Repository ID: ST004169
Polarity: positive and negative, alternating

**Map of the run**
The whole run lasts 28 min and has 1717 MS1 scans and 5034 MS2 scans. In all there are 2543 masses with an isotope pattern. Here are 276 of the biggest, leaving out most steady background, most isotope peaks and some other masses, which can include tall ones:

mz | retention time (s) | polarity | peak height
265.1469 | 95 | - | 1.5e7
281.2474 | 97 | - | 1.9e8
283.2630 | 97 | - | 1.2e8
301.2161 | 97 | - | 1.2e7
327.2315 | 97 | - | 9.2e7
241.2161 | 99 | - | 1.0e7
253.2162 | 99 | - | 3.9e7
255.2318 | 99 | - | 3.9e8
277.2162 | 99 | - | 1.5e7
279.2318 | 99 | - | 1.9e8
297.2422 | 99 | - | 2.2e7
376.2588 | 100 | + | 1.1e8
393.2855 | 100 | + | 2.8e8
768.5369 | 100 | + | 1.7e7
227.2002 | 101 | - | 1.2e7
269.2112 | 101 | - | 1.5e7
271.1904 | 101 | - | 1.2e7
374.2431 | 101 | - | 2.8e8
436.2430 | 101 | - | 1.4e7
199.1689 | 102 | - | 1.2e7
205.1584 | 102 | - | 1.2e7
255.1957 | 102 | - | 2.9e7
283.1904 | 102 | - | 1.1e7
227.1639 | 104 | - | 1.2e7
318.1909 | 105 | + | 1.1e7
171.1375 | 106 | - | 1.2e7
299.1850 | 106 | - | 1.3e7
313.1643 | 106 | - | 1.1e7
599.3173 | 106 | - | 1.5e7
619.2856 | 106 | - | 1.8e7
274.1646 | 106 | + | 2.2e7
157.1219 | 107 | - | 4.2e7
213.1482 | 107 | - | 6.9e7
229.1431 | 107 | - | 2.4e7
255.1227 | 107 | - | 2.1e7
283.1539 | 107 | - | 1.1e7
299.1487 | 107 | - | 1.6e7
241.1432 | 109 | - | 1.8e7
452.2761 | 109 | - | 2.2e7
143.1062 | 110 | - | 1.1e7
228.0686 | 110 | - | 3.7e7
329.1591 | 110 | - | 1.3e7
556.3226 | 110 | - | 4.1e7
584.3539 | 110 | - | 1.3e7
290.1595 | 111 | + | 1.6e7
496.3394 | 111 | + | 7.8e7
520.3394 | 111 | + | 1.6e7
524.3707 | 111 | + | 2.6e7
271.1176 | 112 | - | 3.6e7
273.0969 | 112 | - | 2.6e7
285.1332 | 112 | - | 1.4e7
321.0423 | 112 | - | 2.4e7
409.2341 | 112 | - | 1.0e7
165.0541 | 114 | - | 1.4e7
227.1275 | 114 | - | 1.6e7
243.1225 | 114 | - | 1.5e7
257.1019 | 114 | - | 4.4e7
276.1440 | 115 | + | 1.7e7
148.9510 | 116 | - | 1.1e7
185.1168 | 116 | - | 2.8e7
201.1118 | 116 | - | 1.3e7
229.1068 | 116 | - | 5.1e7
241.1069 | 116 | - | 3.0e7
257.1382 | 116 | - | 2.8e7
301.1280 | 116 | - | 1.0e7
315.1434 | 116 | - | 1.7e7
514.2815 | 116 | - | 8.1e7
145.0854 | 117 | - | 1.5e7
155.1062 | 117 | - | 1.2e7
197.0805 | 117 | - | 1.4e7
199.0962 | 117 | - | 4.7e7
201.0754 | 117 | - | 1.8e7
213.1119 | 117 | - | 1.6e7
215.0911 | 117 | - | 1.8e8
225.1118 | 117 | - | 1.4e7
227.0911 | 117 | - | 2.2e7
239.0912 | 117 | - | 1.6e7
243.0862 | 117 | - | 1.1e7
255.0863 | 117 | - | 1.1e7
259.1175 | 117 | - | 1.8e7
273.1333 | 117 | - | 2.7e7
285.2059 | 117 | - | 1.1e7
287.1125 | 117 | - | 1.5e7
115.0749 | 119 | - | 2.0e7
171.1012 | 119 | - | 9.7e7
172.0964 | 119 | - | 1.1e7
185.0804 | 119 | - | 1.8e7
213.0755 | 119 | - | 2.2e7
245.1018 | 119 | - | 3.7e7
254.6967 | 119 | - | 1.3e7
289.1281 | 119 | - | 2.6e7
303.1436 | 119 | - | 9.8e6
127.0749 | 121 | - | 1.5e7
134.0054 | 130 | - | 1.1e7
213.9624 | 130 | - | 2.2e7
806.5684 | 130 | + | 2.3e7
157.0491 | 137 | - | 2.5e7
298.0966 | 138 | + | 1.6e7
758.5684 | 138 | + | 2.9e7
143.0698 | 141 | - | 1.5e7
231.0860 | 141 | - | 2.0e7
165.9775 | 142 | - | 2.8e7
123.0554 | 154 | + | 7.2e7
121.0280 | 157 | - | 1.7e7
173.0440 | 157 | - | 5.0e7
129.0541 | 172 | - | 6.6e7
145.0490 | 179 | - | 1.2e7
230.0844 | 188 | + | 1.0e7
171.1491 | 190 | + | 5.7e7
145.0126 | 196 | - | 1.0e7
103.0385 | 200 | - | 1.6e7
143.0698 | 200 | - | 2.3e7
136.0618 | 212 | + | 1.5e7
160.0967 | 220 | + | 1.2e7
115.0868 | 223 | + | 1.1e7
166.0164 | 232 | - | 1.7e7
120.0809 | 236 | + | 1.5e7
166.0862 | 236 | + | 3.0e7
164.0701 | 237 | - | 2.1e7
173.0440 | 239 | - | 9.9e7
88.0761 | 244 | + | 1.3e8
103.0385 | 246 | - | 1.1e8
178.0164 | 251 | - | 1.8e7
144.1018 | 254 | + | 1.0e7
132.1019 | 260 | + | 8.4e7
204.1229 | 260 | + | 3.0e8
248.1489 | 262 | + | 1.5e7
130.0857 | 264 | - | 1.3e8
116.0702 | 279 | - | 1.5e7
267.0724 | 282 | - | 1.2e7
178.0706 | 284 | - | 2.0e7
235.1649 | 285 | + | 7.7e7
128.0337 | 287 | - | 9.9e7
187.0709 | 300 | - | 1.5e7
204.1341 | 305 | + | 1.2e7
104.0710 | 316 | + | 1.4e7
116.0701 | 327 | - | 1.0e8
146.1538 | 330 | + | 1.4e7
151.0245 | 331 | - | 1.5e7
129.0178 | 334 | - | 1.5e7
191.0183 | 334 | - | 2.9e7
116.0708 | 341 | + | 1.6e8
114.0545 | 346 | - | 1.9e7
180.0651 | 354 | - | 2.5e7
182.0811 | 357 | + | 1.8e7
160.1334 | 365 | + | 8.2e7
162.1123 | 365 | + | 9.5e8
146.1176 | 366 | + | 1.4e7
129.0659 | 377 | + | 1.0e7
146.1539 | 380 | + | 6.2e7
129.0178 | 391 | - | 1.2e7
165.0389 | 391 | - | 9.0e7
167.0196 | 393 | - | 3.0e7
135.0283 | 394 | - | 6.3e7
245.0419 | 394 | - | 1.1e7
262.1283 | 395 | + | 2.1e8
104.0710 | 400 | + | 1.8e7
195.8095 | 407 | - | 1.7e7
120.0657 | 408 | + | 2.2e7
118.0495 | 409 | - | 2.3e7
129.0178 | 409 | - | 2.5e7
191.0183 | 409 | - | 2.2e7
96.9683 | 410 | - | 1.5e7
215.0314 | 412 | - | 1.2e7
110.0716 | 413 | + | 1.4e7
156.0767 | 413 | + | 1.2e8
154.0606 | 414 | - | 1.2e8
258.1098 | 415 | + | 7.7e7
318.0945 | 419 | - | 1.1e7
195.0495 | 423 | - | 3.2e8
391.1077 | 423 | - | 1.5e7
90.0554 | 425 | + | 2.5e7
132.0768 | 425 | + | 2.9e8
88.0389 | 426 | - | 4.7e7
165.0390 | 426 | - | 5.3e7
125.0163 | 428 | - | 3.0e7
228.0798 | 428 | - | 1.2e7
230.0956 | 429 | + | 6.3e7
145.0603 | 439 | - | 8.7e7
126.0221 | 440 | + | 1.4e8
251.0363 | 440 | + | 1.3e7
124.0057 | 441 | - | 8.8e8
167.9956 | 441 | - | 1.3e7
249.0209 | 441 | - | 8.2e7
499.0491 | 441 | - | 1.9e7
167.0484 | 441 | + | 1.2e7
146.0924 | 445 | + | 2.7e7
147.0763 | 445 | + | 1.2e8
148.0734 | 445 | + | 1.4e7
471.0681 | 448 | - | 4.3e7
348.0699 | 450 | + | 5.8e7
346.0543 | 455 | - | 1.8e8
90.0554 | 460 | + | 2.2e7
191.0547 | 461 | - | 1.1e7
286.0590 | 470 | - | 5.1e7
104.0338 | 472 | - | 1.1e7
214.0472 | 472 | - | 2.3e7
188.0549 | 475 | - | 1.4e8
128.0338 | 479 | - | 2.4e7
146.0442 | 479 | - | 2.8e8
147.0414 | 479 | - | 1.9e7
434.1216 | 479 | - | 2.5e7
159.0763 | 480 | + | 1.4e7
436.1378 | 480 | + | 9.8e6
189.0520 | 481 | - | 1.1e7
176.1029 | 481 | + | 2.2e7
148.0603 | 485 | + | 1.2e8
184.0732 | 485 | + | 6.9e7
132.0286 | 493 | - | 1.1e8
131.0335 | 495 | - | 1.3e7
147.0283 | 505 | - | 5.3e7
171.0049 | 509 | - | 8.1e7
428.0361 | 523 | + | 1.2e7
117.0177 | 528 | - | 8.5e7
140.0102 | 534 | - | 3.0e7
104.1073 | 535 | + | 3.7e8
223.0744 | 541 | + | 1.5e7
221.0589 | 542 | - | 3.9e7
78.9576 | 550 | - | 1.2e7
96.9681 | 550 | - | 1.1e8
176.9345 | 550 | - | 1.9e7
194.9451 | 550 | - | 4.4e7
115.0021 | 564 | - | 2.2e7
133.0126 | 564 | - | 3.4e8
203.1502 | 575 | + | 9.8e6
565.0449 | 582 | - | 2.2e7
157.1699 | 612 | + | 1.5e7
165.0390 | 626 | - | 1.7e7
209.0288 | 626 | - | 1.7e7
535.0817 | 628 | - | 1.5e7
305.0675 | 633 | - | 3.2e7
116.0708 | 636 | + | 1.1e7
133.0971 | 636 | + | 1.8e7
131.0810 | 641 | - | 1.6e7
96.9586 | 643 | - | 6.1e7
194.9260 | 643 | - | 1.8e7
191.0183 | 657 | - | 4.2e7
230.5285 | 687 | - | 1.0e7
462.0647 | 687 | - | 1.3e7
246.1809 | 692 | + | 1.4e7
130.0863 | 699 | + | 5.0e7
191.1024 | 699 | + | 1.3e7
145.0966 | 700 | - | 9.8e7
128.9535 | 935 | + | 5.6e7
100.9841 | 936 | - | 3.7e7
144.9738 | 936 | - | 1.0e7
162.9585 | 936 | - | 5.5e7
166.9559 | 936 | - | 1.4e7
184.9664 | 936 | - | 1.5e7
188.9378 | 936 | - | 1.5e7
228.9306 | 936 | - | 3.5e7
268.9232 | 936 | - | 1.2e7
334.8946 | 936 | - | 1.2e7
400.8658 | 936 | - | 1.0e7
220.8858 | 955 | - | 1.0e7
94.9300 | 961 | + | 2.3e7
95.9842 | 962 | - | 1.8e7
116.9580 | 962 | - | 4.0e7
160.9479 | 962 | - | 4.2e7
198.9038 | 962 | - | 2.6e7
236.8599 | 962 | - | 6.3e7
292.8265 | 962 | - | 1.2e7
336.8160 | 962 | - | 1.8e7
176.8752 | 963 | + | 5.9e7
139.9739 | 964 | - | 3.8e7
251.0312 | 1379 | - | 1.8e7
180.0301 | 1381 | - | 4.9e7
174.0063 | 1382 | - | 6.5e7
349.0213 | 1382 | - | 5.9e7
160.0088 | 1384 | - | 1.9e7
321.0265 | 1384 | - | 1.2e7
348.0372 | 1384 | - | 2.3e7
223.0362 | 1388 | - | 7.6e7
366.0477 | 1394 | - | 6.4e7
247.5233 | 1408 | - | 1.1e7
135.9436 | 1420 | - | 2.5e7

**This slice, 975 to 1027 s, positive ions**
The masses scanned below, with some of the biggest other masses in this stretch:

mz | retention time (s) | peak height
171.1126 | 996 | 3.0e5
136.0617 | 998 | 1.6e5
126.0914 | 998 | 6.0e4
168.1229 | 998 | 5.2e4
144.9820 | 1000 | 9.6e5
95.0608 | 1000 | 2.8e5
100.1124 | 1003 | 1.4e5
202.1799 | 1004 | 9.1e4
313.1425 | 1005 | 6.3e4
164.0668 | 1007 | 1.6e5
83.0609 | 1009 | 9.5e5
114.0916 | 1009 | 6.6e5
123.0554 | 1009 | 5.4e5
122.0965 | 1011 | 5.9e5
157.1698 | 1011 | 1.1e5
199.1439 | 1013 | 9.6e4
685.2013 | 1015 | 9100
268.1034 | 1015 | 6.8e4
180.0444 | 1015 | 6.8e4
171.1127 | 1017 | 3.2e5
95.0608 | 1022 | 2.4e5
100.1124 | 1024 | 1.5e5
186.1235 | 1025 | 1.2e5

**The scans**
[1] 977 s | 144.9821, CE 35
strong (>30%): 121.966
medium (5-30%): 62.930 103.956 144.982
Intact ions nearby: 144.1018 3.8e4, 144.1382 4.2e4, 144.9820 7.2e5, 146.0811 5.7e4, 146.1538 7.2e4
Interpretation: Likely inorganic or metal-containing ion.

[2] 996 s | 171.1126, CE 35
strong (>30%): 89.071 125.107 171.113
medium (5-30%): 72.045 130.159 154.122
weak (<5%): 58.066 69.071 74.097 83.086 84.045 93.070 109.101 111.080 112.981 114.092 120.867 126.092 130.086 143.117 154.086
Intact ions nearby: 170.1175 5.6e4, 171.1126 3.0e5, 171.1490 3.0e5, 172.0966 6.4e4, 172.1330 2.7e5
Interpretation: The ion is C8H15N2O2+.
Ranked candidates for C8H14N2O2 [M+H]+: 2-methyl-5-propan-2-yl-2,5-dihydropyrazine-3,6-diol, CC1N=C(O)C(C(C)C)N=C1O (10%) | 1,5-diazecane-2,6-dione, O=C1CCCCNC(=O)CCN1 (5%) | not listed (85%)
Peak assignments: 171.113 precursor | 130.086 C6H12NO2+ (loss of C2H3N) | 126.092 C7H12NO+ (loss of CH3NO) | 125.107 C7H13N2+ (loss of CH2O2) | 89.071 C3H9N2O+ (loss of C5H6O) | 83.086 C6H11+ (loss of C2H4N2O2) | 72.045 C3H6NO+ (loss of C5H9NO) | 69.071 C5H9+ | 58.066 C3H8N+

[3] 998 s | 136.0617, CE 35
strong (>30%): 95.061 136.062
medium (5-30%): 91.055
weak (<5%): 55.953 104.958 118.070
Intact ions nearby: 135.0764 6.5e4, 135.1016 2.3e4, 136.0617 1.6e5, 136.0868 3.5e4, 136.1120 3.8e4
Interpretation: Best ion formula, uncertain: C5H6N5+. This spectrum alone may not be enough to confirm it.

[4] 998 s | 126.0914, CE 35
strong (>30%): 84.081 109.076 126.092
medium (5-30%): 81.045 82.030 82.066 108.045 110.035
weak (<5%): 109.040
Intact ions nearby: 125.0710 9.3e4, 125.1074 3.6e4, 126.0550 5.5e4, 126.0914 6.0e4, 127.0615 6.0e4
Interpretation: Best ion formula, uncertain: C7H12NO+. The spectrum may be mixed.
Peak assignments: 126.092 precursor | 84.081 C5H10N+ (loss of C2H2O) | 82.066 C5H8N+ (loss of C2H4O) | 82.030 C4H4NO+ (loss of C3H8)

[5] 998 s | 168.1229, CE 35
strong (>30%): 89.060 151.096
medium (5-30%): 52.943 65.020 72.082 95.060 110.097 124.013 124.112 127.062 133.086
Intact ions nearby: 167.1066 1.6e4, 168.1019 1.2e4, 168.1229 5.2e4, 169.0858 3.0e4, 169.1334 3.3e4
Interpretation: Tentatively Triethylene glycol, OCCOCCOCCO or a related isomer (C6H14O4, [M+NH4]+).
Ranked candidates for C6H14O4 [M+NH4]+: Triethylene glycol, OCCOCCOCCO (46%) | not listed (54%)
Peak assignments: 151.096 C6H15O4+ (loss of NH3) | 133.086 C6H13O3+ (loss of H2O + NH3) | 89.060 C4H9O2+

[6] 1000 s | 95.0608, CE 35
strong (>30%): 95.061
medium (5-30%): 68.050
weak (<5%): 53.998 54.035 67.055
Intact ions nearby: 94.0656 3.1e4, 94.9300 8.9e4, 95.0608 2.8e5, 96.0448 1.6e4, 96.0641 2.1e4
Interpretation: Likely formula C5H6N2 ([M+H]+, ion C5H7N2+).
Ranked candidates for C5H6N2 [M+H]+: Glutaronitrile, N#CCCCC#N (15%) | 2-methylpyrazine, Cc1cnccn1 (7%) | not listed (78%)
Peak assignments: 95.061 precursor | 68.050 C4H6N+ (loss of HCN) | 54.035 C3H4N+ (loss of C2H3N)

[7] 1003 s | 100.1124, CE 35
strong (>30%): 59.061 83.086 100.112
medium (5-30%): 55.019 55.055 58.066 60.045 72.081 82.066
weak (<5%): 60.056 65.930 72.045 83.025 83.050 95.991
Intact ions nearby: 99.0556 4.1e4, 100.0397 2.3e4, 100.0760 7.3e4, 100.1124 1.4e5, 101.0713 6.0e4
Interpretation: The ion is C6H14N+.
Peak assignments: 100.112 precursor | 83.086 C6H11+ (loss of NH3) | 72.081 C4H10N+ (loss of C2H4) | 58.066 C3H8N+ (loss of C3H6) | 55.055 C4H7+ (loss of C2H7N)

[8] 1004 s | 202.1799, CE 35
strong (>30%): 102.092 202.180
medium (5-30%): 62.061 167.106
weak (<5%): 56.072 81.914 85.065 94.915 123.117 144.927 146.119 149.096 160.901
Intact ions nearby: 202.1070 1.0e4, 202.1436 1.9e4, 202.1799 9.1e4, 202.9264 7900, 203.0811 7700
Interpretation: [M+H]+ of C11H23NO2; probably 4-Hydroxy-1-(2-hydroxyethyl)-2,2,6,6-tetramethylpiperidine, CC1(C)CC(O)CC(C)(C)N1CCO or a near isomer.
Ranked candidates for C11H23NO2 [M+H]+: 4-Hydroxy-1-(2-hydroxyethyl)-2,2,6,6-tetramethylpiperidine, CC1(C)CC(O)CC(C)(C)N1CCO (27%) | not listed (73%)
Peak assignments: 202.180 precursor | 146.119 C7H16NO2+ (loss of C4H8) | 123.117 C9H15+ | 102.092 C5H12NO+ | 85.065 C5H9O+ | 62.061 C2H8NO+

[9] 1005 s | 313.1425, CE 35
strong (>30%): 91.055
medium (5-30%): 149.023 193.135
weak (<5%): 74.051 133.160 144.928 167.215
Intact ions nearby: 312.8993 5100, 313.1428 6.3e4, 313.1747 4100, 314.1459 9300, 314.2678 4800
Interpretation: [M+H]+ of C19H20O4; probably Benzyl butyl phthalate, CCCCOC(=O)c1ccccc1C(=O)OCc1ccccc1 or a near isomer.
Peak assignments: 149.023 C8H5O3+ | 91.055 C7H7+

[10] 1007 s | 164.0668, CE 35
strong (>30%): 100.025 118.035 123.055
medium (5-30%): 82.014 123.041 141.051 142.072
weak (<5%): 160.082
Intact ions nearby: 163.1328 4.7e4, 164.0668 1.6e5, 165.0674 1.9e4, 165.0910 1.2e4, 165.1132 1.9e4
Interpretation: Likely magnesium adduct ion: MgC6H10N3O+.

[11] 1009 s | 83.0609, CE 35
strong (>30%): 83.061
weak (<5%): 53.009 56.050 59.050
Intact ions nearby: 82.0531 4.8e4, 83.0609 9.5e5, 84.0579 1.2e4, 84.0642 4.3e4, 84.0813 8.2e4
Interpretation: Best ion formula, uncertain: C4H7N2+.

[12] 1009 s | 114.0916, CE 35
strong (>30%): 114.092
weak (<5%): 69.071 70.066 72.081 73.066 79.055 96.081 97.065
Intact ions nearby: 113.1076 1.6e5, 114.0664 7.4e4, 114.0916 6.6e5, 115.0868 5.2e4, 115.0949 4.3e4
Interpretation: The ion is C6H12NO+.
Peak assignments: 114.092 precursor | 97.065 C6H9O+ (loss of NH3) | 96.081 C6H10N+ (loss of H2O) | 79.055 C6H7+ (loss of H2O + NH3) | 73.066 C4H9O+ (loss of C2H3N) | 72.081 C4H10N+ (loss of C2H2O) | 70.066 C4H8N+ (loss of C2H4O) | 69.071 C5H9+ (loss of CH3NO)

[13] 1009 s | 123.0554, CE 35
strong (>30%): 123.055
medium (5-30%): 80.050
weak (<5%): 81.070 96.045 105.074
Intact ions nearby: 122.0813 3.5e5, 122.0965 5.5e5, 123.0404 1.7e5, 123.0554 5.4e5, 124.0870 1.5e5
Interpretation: Tentatively Nicotinamide, NC(=O)c1cccnc1 or a related isomer (C6H6N2O, [M+H]+).
Ranked candidates for C6H6N2O [M+H]+: Nicotinamide, NC(=O)c1cccnc1 (45%) | Isonicotinamide, NC(=O)c1ccncc1 (5%) | not listed (50%)
Peak assignments: 123.055 precursor | 96.045 C5H6NO+ (loss of HCN) | 80.050 C5H6N+ (loss of HNCO)

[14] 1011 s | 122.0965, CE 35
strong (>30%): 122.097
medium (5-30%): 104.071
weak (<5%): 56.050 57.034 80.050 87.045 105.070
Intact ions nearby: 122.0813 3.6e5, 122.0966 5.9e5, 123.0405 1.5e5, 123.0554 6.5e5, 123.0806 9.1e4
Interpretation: The ion is C8H12N+.

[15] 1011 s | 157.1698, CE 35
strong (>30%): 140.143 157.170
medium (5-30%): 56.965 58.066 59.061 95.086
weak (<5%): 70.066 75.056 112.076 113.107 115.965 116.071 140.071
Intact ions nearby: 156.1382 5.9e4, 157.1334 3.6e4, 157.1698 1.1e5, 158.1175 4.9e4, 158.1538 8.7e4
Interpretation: Likely formula C9H20N2 ([M+H]+, ion C9H21N2+).
Peak assignments: 157.170 precursor | 140.143 C9H18N+ (loss of NH3) | 113.107 C6H13N2+ (loss of C3H8) | 70.066 C4H8N+ (loss of C5H13N) | 59.061 C2H7N2+ (loss of C7H14) | 58.066 C3H8N+ (loss of C6H13N)

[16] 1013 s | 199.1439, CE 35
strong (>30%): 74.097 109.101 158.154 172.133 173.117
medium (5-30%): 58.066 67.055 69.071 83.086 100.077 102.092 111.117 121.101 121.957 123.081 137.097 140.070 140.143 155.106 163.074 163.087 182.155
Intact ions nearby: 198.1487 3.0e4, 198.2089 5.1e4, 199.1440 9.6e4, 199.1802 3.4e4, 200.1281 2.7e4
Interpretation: The ion is C10H19N2O2+.
Peak assignments: 172.133 C9H18NO2+ (loss of HCN) | 155.106 C9H15O2+ (loss of CH4N2) | 140.143 C9H18N+ (loss of CHNO2) | 140.070 C7H10NO2+ (loss of C3H9N) | 137.097 C9H13O+ (loss of CH6N2O) | 123.081 C8H11O+ (loss of C2H8N2O) | 121.101 C9H13+ (loss of CH6N2O2) | 111.117 C8H15+ (loss of C2H4N2O2) | 109.101 C8H13+ (loss of C2H6N2O2) | 102.092 C5H12NO+ (loss of C5H7NO) | 100.077 C5H10NO+ (loss of C5H9NO) | 83.086 C6H11+ | 74.097 C4H12N+ | 69.071 C5H9+ | 67.055 C5H7+ | 58.066 C3H8N+

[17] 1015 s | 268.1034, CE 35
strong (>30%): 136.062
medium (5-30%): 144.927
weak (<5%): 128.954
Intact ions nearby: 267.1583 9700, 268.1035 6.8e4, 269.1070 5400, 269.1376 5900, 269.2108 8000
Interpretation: The ion is C10H14N5O4+.
Ranked candidates for C10H13N5O4 [M+H]+: Adenosine, Nc1ncnc2c1ncn2C1OC(CO)C(O)C1O (27%) | 2-(hydroxymethyl)-5-(2-imino-1H-purin-9-yl)oxolane-3,4-diol, N=c1nc2c(c[nH]1)ncn2C1OC(CO)C(O)C1O (3%) | not listed (70%)
Peak assignments: 136.062 C5H6N5+

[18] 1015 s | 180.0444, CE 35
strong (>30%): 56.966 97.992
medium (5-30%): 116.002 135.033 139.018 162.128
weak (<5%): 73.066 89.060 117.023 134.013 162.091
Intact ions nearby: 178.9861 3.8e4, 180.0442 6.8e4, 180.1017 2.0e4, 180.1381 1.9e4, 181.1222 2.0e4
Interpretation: Likely calcium adduct ion: CaC6H10N3O+.

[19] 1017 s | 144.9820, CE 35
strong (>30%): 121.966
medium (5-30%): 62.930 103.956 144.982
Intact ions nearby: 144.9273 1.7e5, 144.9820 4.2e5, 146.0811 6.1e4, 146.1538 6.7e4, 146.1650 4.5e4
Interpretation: Likely inorganic or metal-containing ion.

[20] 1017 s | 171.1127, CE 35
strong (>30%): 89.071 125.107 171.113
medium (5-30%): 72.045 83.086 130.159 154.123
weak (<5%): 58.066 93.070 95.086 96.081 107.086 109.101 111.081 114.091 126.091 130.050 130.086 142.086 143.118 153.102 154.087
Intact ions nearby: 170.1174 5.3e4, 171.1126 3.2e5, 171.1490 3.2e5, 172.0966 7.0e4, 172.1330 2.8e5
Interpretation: The ion is C8H15N2O2+.
Ranked candidates for C8H14N2O2 [M+H]+: 2-methyl-5-propan-2-yl-2,5-dihydropyrazine-3,6-diol, CC1N=C(O)C(C(C)C)N=C1O (10%) | 1,5-diazecane-2,6-dione, O=C1CCCCNC(=O)CCN1 (5%) | not listed (85%)
Peak assignments: 171.113 precursor | 126.091 C7H12NO+ (loss of CH3NO) | 125.107 C7H13N2+ (loss of CH2O2) | 114.091 C6H12NO+ (loss of C2H3NO) | 111.081 C7H11O+ (loss of CH4N2O) | 89.071 C3H9N2O+ (loss of C5H6O) | 83.086 C6H11+ (loss of C2H4N2O2) | 72.045 C3H6NO+ (loss of C5H9NO) | 58.066 C3H8N+

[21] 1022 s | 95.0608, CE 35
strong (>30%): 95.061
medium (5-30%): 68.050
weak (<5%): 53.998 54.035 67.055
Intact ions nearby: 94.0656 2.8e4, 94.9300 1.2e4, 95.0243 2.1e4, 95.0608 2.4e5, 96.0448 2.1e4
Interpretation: The ion is C5H7N2+.
Peak assignments: 95.061 precursor | 68.050 C4H6N+ (loss of HCN) | 54.035 C3H4N+ (loss of C2H3N)

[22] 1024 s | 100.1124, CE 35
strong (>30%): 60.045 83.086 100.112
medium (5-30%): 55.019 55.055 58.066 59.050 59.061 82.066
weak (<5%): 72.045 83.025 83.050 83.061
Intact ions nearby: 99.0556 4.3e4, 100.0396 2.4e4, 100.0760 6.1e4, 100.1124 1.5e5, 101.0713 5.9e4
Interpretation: The ion is C6H14N+.
Peak assignments: 100.112 precursor | 83.086 C6H11+ (loss of NH3) | 58.066 C3H8N+ (loss of C3H6) | 55.055 C4H7+ (loss of C2H7N)

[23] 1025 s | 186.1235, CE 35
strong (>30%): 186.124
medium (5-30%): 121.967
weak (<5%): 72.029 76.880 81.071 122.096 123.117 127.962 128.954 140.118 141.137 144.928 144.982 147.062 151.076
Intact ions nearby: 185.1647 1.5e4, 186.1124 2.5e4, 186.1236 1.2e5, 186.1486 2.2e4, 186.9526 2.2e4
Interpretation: Precursor loses CH2O2 to 140.118. By mass alone: 81.071 C6H9+. No confident formula. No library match.

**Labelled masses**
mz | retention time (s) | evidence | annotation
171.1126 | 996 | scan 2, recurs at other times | C8H15N2O2+ (perhaps background, or a peak's tail)
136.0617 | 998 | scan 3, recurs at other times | tentatively C5H6N5+ (perhaps background, or a peak's tail)
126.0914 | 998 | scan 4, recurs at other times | tentatively C7H12NO+ (the spectrum may be mixed) (perhaps background, or a peak's tail)
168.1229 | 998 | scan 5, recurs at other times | tentatively Triethylene glycol or an isomer, C6H14O4 [M+NH4]+, usually a lab contaminant (perhaps background, or a peak's tail)
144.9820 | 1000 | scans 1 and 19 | probably an inorganic or metal-containing ion
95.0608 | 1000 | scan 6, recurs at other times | probably C5H6N2 [M+H]+ (perhaps background, or a peak's tail)
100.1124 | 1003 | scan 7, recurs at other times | C6H14N+ (perhaps background, or a peak's tail)
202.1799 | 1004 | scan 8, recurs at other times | likely 4-Hydroxy-1-(2-hydroxyethyl)-2,2,6,6-tetramethylpiperidine or an isomer, C11H23NO2 [M+H]+, usually a lab contaminant (perhaps background, or a peak's tail)
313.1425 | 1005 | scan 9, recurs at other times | likely Benzyl butyl phthalate or an isomer, C19H20O4 [M+H]+, usually a lab contaminant (perhaps background, or a peak's tail)
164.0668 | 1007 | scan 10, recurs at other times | probably a magnesium adduct ion (perhaps background, or a peak's tail)
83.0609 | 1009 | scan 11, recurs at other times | tentatively C4H7N2+ (perhaps background, or a peak's tail)
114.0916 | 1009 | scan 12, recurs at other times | C6H12NO+ (perhaps background, or a peak's tail)
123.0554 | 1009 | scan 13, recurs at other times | tentatively Nicotinamide or an isomer, C6H6N2O [M+H]+ (perhaps background, or a peak's tail)
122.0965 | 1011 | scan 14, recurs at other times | probably C8H12N+ (perhaps background, or a peak's tail)
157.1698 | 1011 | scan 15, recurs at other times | probably C9H20N2 [M+H]+ (perhaps background, or a peak's tail)
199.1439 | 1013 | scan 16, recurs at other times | C10H19N2O2+ (perhaps background, or a peak's tail)
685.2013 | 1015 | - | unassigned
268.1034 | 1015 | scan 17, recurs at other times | C10H14N5O4+ (perhaps background, or a peak's tail)
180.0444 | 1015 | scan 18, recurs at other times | probably a calcium adduct ion (perhaps background, or a peak's tail)
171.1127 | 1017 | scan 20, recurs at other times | C8H15N2O2+ (perhaps background, or a peak's tail)
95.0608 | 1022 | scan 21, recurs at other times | C5H7N2+ (perhaps background, or a peak's tail)
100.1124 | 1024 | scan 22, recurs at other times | C6H14N+ (perhaps background, or a peak's tail)
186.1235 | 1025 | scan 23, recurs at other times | unassigned (perhaps background, or a peak's tail)